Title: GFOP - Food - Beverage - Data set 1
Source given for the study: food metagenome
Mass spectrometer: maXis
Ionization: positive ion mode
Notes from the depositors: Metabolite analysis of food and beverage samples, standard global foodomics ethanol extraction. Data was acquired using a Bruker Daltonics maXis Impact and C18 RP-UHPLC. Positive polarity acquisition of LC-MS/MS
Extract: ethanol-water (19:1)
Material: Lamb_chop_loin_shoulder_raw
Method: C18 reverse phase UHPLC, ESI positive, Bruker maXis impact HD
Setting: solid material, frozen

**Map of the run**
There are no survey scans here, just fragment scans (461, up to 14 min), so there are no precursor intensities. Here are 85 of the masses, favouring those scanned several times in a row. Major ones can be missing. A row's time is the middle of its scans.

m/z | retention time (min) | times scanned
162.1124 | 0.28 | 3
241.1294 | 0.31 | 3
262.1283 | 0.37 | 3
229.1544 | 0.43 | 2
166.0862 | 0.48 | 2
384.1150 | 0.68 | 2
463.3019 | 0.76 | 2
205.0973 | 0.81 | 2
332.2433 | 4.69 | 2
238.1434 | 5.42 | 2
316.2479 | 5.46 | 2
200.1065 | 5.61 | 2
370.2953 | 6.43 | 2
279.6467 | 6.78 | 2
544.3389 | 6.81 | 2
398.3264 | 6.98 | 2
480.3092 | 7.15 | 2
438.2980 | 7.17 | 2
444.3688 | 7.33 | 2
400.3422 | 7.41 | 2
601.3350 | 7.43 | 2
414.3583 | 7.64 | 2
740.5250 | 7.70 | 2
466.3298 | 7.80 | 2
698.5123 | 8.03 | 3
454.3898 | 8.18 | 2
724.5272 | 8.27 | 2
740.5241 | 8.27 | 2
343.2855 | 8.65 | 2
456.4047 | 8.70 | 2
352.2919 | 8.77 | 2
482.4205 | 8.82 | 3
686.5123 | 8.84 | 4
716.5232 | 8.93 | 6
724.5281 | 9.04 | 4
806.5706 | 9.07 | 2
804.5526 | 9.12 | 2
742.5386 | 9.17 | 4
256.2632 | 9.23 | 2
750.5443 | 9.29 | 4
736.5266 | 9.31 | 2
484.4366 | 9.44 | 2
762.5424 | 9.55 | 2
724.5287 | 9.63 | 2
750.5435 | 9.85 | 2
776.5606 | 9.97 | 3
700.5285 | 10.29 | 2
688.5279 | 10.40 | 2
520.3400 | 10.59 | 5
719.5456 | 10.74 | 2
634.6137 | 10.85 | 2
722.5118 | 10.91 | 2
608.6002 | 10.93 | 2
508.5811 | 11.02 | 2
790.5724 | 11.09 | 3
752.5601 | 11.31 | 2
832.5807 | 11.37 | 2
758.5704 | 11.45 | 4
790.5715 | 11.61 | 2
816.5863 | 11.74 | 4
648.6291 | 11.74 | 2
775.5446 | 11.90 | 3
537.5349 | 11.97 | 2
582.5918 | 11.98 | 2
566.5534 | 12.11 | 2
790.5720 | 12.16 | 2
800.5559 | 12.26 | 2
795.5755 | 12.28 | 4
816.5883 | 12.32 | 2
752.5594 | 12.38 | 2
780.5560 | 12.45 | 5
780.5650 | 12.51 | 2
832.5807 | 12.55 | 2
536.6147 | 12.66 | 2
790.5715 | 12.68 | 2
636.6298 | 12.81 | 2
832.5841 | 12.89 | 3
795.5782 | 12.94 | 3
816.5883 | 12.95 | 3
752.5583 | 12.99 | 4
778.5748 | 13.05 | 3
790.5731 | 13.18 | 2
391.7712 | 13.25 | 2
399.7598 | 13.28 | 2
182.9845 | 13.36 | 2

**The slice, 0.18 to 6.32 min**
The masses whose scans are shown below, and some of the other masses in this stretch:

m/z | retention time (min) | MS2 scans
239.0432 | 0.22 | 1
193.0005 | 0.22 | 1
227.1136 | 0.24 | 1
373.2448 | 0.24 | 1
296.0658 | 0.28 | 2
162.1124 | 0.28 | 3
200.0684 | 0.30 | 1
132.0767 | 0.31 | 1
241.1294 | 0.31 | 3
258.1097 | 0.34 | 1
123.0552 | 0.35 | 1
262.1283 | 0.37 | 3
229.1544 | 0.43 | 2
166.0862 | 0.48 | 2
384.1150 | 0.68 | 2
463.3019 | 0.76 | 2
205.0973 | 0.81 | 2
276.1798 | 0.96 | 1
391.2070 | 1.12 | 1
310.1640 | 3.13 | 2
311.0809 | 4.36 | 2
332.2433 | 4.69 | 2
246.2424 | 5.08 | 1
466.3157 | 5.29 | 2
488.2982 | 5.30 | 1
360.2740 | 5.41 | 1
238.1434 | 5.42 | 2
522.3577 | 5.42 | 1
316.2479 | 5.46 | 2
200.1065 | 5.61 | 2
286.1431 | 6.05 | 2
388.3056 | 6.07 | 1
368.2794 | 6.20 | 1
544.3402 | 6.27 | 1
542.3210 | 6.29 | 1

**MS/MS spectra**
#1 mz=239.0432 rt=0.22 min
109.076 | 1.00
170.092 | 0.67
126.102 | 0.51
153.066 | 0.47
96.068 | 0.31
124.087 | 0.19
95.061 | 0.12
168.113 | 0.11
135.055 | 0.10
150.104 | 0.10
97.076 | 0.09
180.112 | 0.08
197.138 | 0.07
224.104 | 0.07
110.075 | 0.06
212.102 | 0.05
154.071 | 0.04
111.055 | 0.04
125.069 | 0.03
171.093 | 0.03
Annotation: By mass alone: 97.076 C5H9N2+.

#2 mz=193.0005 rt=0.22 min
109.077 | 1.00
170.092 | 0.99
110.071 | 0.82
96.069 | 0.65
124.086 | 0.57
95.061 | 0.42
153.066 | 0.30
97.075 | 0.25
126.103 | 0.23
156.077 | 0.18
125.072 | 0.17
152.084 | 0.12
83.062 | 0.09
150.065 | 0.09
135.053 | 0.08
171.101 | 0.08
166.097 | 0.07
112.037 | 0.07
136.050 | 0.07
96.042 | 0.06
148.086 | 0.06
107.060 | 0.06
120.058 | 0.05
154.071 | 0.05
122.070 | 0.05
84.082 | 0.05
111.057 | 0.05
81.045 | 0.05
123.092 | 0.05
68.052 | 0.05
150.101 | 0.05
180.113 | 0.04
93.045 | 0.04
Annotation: By mass alone: 81.045 C4H5N2+.

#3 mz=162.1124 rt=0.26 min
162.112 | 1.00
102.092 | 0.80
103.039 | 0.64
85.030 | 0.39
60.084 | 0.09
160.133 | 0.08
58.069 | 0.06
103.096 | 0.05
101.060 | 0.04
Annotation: Composition C7H16NO3+; not identified further. A better scan would help confirm this. Estimated probability 0.98.
Fragment ions: 101.060 C5H9O2+ loss of C2H7NO; 102.092 C5H12NO+ loss of C2H4O2; 103.039 C4H7O3+ loss of C3H9N; 162.112 precursor

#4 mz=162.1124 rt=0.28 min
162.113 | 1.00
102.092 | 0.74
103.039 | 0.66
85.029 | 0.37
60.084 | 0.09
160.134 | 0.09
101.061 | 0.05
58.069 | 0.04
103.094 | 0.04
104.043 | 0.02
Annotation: Composition C7H16NO3+; not identified further. Estimated probability 0.98. Class: Organonitrogen compounds. A better scan would help confirm this.
Fragment ions: 102.092 C5H12NO+ loss of C2H4O2; 103.039 C4H7O3+ loss of C3H9N; 162.113 precursor

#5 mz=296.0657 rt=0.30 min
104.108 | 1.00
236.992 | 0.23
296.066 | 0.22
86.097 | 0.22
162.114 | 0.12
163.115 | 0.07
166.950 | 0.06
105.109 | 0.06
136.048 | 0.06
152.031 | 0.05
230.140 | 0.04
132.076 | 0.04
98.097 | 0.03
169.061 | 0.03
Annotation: [M+K]+ of C8H20NO6P, probably Glycero-3-phosphocholine, C[N+](C)(C)CCOP(=O)([O-])OCC(O)CO. Estimated probability 0.84. Class: Glycerophospholipids.
Fragment ions: 86.097 C5H12N+; 104.108 C5H14NO+ choline; 166.950 CH5KO5P+ loss of C7H15NO; 236.992 C5H11KO6P+ loss of C3H9N; 296.066 precursor
Candidates for C8H20NO6P [M+K]+, with the chance of each: Glycero-3-phosphocholine, C[N+](C)(C)CCOP(=O)([O-])OCC(O)CO: 0.84; none of these: 0.16

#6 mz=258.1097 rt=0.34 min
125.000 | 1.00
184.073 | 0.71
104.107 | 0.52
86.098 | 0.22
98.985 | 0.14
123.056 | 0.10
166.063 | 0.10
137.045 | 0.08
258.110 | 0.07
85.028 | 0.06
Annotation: Elutes with scan 5, and the two masses fit one molecule, C8H20NO6P, as [M+K]+ there and [M+H]+ here. Neutral formula C8H20NO6P ([M+H]+); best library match Glycero-3-phosphocholine, SMILES C[N+](C)(C)CCOP(=O)([O-])OCC(O)CO. Stereochemistry is not determined.
Fragment ions: 98.985 H4O4P+ loss of C8H17NO2; 104.107 C5H14NO+ choline; 125.000 C2H6O4P+ loss of C6H15NO2; 166.063 C5H13NO3P+ loss of C3H8O3; 258.110 precursor

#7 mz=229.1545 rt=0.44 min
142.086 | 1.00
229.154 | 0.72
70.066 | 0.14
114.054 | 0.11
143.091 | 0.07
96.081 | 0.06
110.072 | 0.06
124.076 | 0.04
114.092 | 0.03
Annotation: [M]+ of C11H21N2O3; best candidate, uncertain: Tmap, CC(C(=O)N1CCCC1C(=O)[O-])[N+](C)(C)C. Estimated probability 0.68.
Fragment ions: 96.081 C6H10N+ loss of C5H11NO3; 114.054 C5H8NO2+ loss of C6H13NO; 124.076 C7H10NO+ loss of C4H11NO2; 142.086 C7H12NO2+ loss of C4H9NO; 229.154 precursor
Candidates, with the chance of each: Tmap, CC(C(=O)N1CCCC1C(=O)[O-])[N+](C)(C)C as [M]+: 0.68; C[N+](C)(C)CCC(=O)N1CCCC1C(=O)O as [M]+ (in silico): 0.03; none of these: 0.29

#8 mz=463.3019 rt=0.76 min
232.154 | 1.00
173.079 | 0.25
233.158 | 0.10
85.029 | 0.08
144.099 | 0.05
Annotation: Likely formula C11H21NO4 ([2M+H]+, ion C22H43N2O8+). Another ion of the same compound would help confirm this. Estimated probability 0.78.
Fragment ions: 85.029 C4H5O2+; 232.154 C11H22NO4+

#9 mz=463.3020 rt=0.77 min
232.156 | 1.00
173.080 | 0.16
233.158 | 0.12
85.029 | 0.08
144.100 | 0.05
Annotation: A weak lead: CAR 4:0, C11H21NO4, [2M+H]+. Another ion of the same compound would help confirm this. Estimated probability 0.59.
Fragment ions: 85.029 C4H5O2+; 232.156 C14H20N2O+•

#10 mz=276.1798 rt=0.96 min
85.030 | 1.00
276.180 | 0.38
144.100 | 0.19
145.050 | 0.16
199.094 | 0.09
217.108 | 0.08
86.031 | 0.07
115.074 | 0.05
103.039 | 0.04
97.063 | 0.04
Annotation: Tentative composition C13H26NO5+. The call may need more than this one scan.

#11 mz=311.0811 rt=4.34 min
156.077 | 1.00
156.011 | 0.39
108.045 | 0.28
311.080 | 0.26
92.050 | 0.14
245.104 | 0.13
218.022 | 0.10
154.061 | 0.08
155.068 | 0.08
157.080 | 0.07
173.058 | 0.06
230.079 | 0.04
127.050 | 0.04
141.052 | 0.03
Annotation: [M+H]+ of C12H14N4O4S, probably Sulfadimethoxine, COc1cc(NS(=O)(=O)c2ccc(N)cc2)nc(OC)n1. Estimated probability 0.79. Class: Benzene and substituted derivatives.
Fragment ions: 92.050 C6H6N+; 108.045 C6H6NO+; 127.050 C5H7N2O2+ loss of C7H8N2O2S; 154.061 C6H8N3O2+ loss of C6H7NO2S; 156.011 C6H6NO2S+ loss of C6H9N3O2; 156.077 C6H10N3O2+ loss of C6H5NO2S; 218.022 C6H8N3O4S+ loss of C6H7N; 245.104 C12H13N4O2+ loss of H2O2S; 311.080 precursor
Candidates for C12H14N4O4S [M+H]+, with the chance of each: Sulfadimethoxine, COc1cc(NS(=O)(=O)c2ccc(N)cc2)nc(OC)n1: 0.79; sulphamoprine, COc1cc(OC)nc(NS(=O)(=O)c2ccc(N)cc2)n1: 0.09; Sulfadoxine, COc1ncnc(NS(=O)(=O)c2ccc(N)cc2)c1OC: 0.05; none of these: 0.07

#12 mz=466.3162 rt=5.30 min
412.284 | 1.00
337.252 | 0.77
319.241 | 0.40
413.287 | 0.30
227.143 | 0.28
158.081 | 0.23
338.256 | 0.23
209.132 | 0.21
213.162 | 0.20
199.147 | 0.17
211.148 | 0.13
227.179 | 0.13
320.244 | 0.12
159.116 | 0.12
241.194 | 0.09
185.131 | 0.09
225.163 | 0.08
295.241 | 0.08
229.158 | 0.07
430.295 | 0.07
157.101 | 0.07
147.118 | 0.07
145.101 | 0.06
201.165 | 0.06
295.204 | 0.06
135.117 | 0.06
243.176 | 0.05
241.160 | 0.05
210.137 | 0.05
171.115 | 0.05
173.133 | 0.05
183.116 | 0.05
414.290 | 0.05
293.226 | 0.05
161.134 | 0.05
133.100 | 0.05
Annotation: Level 2: glycocholic acid | C26H43NO6 | [M+H]+ | CC(CCC(=O)NCC(=O)O)C1CCC2C3C(O)CC4CC(O)CCC4(C)C3CC(O)C12C.
Fragment ions: 133.100 C10H13+; 145.101 C11H13+; 157.101 C12H13+; 158.081 C7H12NO3+; 159.116 C12H15+; 173.133 C13H17+; 183.116 C14H15+; 199.147 C15H19+; 209.132 C16H17+; 211.148 C16H19+; 225.163 C17H21+; 227.143 C16H19O+; 227.179 C17H23+; 229.158 C16H21O+; 241.194 C18H25+; 319.241 C24H31+; 337.252 C24H33O+; 412.284 C26H38NO3+ loss of 3 H2O

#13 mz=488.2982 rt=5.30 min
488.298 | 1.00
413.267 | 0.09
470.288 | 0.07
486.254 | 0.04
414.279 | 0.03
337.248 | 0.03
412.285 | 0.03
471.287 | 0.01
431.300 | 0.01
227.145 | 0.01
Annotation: Elutes with scan 12, and together they fit one molecule, C26H43NO6, as [M+H]+ there and [M+Na]+ here. So this ion is probably C26H43NNaO6+.
Fragment ions: 337.248 C22H34NaO+ loss of C4H9NO5; 412.285 C26H38NO3+; 431.300 C24H42NNaO4+•; 470.288 C26H41NNaO5+ loss of H2O; 488.298 precursor
Candidates for C26H43NO6 [M+Na]+, with the chance of each: CC(CCC(=O)NCC(=O)O)C1CCC2C3CC(O)C4CC(O)CCC4(C)C3CC(O)C12C: 0.14; glycohyocholic acid, CC(CCC(=O)NCC(=O)O)C1CCC2C3C(O)C(O)C4CC(O)CCC4(C)C3CCC12C: 0.09; CC(CCC(=O)NCC(=O)O)C1CCC2C3(O)CCC4CC(O)CCC4(C)C3CC(O)C12C: 0.05; CC(CCC(=O)NCC(=O)O)C1CCC2C3CC(O)C4(O)CC(O)CCC4(C)C3CCC12C: 0.04; none of these: 0.68

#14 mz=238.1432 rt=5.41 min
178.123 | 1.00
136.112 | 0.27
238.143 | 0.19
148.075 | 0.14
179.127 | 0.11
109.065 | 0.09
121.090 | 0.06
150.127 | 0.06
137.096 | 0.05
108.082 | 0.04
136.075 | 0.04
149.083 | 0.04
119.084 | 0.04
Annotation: Likely formula C13H19NO3 ([M+H]+, ion C13H20NO3+). Estimated probability 0.89.
Fragment ions: 108.082 C7H10N+ loss of C6H10O3; 109.065 C7H9O+ loss of C6H11NO2; 136.075 C8H10NO+ loss of C5H10O2; 136.112 C9H14N+ loss of C4H6O3; 137.096 C9H13O+ loss of C4H7NO2; 148.075 C9H10NO+ loss of C4H10O2; 150.127 C10H16N+ loss of C3H4O3; 178.123 C11H16NO+ loss of C2H4O2; 238.143 precursor

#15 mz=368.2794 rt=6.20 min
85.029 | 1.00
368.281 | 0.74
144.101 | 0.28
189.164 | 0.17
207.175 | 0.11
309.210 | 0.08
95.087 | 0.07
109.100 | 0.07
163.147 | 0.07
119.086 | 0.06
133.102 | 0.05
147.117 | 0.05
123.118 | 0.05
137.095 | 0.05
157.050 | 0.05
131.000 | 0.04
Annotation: Composition C21H38NO4+; not identified further. A better scan would help confirm this.

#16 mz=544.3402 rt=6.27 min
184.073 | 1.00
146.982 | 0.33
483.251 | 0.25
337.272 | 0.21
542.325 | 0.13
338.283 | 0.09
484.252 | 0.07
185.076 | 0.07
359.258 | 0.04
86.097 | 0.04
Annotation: Likely the lipid LPC 20:4 (C28H50NO7P, [M+H]+). Estimated probability 0.71.
Fragment ions: 337.272 C21H37O3+; 338.283 C17H41NO3P+

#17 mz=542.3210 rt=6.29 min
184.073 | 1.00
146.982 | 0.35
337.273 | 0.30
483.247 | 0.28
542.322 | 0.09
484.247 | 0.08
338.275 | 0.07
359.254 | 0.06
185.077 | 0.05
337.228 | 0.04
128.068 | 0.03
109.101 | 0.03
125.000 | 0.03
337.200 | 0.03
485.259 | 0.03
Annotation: Tentative composition C26H50NNaO7P+. Estimated probability 0.87.
Fragment ions: 146.982 C2H5NaO4P+; 337.273 C21H37O3+; 359.254 C21H36NaO3+ loss of C5H14NO4P; 483.247 C23H41NaO7P+ loss of C3H9N; 542.322 precursor

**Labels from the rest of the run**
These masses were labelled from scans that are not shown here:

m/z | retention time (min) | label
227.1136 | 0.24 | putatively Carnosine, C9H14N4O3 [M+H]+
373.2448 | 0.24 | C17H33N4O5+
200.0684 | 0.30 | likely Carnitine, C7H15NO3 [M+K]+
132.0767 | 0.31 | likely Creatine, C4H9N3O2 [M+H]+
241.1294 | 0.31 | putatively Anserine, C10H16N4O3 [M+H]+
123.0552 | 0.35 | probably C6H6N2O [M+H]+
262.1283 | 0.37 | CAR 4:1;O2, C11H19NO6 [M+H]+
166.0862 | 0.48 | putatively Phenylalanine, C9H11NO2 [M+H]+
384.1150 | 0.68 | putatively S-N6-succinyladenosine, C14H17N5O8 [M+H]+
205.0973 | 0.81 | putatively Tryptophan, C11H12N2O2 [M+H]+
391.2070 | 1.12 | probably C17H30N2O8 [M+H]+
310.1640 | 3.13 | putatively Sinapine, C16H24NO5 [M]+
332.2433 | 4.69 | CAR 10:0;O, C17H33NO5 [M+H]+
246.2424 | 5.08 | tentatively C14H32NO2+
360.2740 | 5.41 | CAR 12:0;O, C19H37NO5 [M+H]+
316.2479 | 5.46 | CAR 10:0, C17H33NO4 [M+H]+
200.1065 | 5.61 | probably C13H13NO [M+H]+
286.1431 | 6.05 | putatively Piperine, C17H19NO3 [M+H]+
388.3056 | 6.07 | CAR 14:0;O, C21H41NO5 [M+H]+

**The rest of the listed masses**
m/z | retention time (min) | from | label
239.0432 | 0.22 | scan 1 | unknown
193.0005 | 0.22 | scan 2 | unknown
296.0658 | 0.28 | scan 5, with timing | probably [M+K]+ of the molecule that gives 258.1097 (putatively Glycero-3-phosphocholine)
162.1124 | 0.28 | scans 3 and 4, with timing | probably [M+H]+ of the molecule that gives 200.0684 (likely Carnitine)
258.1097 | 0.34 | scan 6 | putatively Glycero-3-phosphocholine, C8H20NO6P [M+H]+
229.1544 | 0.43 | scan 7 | tentatively Tmap, C11H21N2O3 [M]+
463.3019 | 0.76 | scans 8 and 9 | tentatively CAR 4:0, C11H21NO4 [2M+H]+
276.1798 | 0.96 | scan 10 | tentatively C13H26NO5+
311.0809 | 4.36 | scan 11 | likely Sulfadimethoxine, C12H14N4O4S [M+H]+, often an added standard
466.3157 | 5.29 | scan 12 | putatively glycocholic acid, C26H43NO6 [M+H]+
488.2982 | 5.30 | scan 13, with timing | probably [M+Na]+ of the molecule that gives 466.3157 (putatively glycocholic acid)
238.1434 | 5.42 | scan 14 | probably C13H19NO3 [M+H]+
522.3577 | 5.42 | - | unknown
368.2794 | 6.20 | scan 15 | probably C21H38NO4+
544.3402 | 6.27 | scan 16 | likely LPC 20:4, C28H50NO7P [M+H]+
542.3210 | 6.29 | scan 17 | tentatively C26H50NNaO7P+

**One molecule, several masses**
- At 0.30 min, 2 masses probably come from one molecule, likely Carnitine (C7H15NO3): 200.0684 [M+K]+ and 162.1124 [M+H]+.
- At 0.34 min, 2 masses probably come from one molecule, putatively Glycero-3-phosphocholine (C8H20NO6P): 258.1097 [M+H]+ and 296.0658 [M+K]+.
- At 5.29 min, 2 masses probably come from one molecule, putatively glycocholic acid (C26H43NO6): 466.3157 [M+H]+ and 488.2982 [M+Na]+.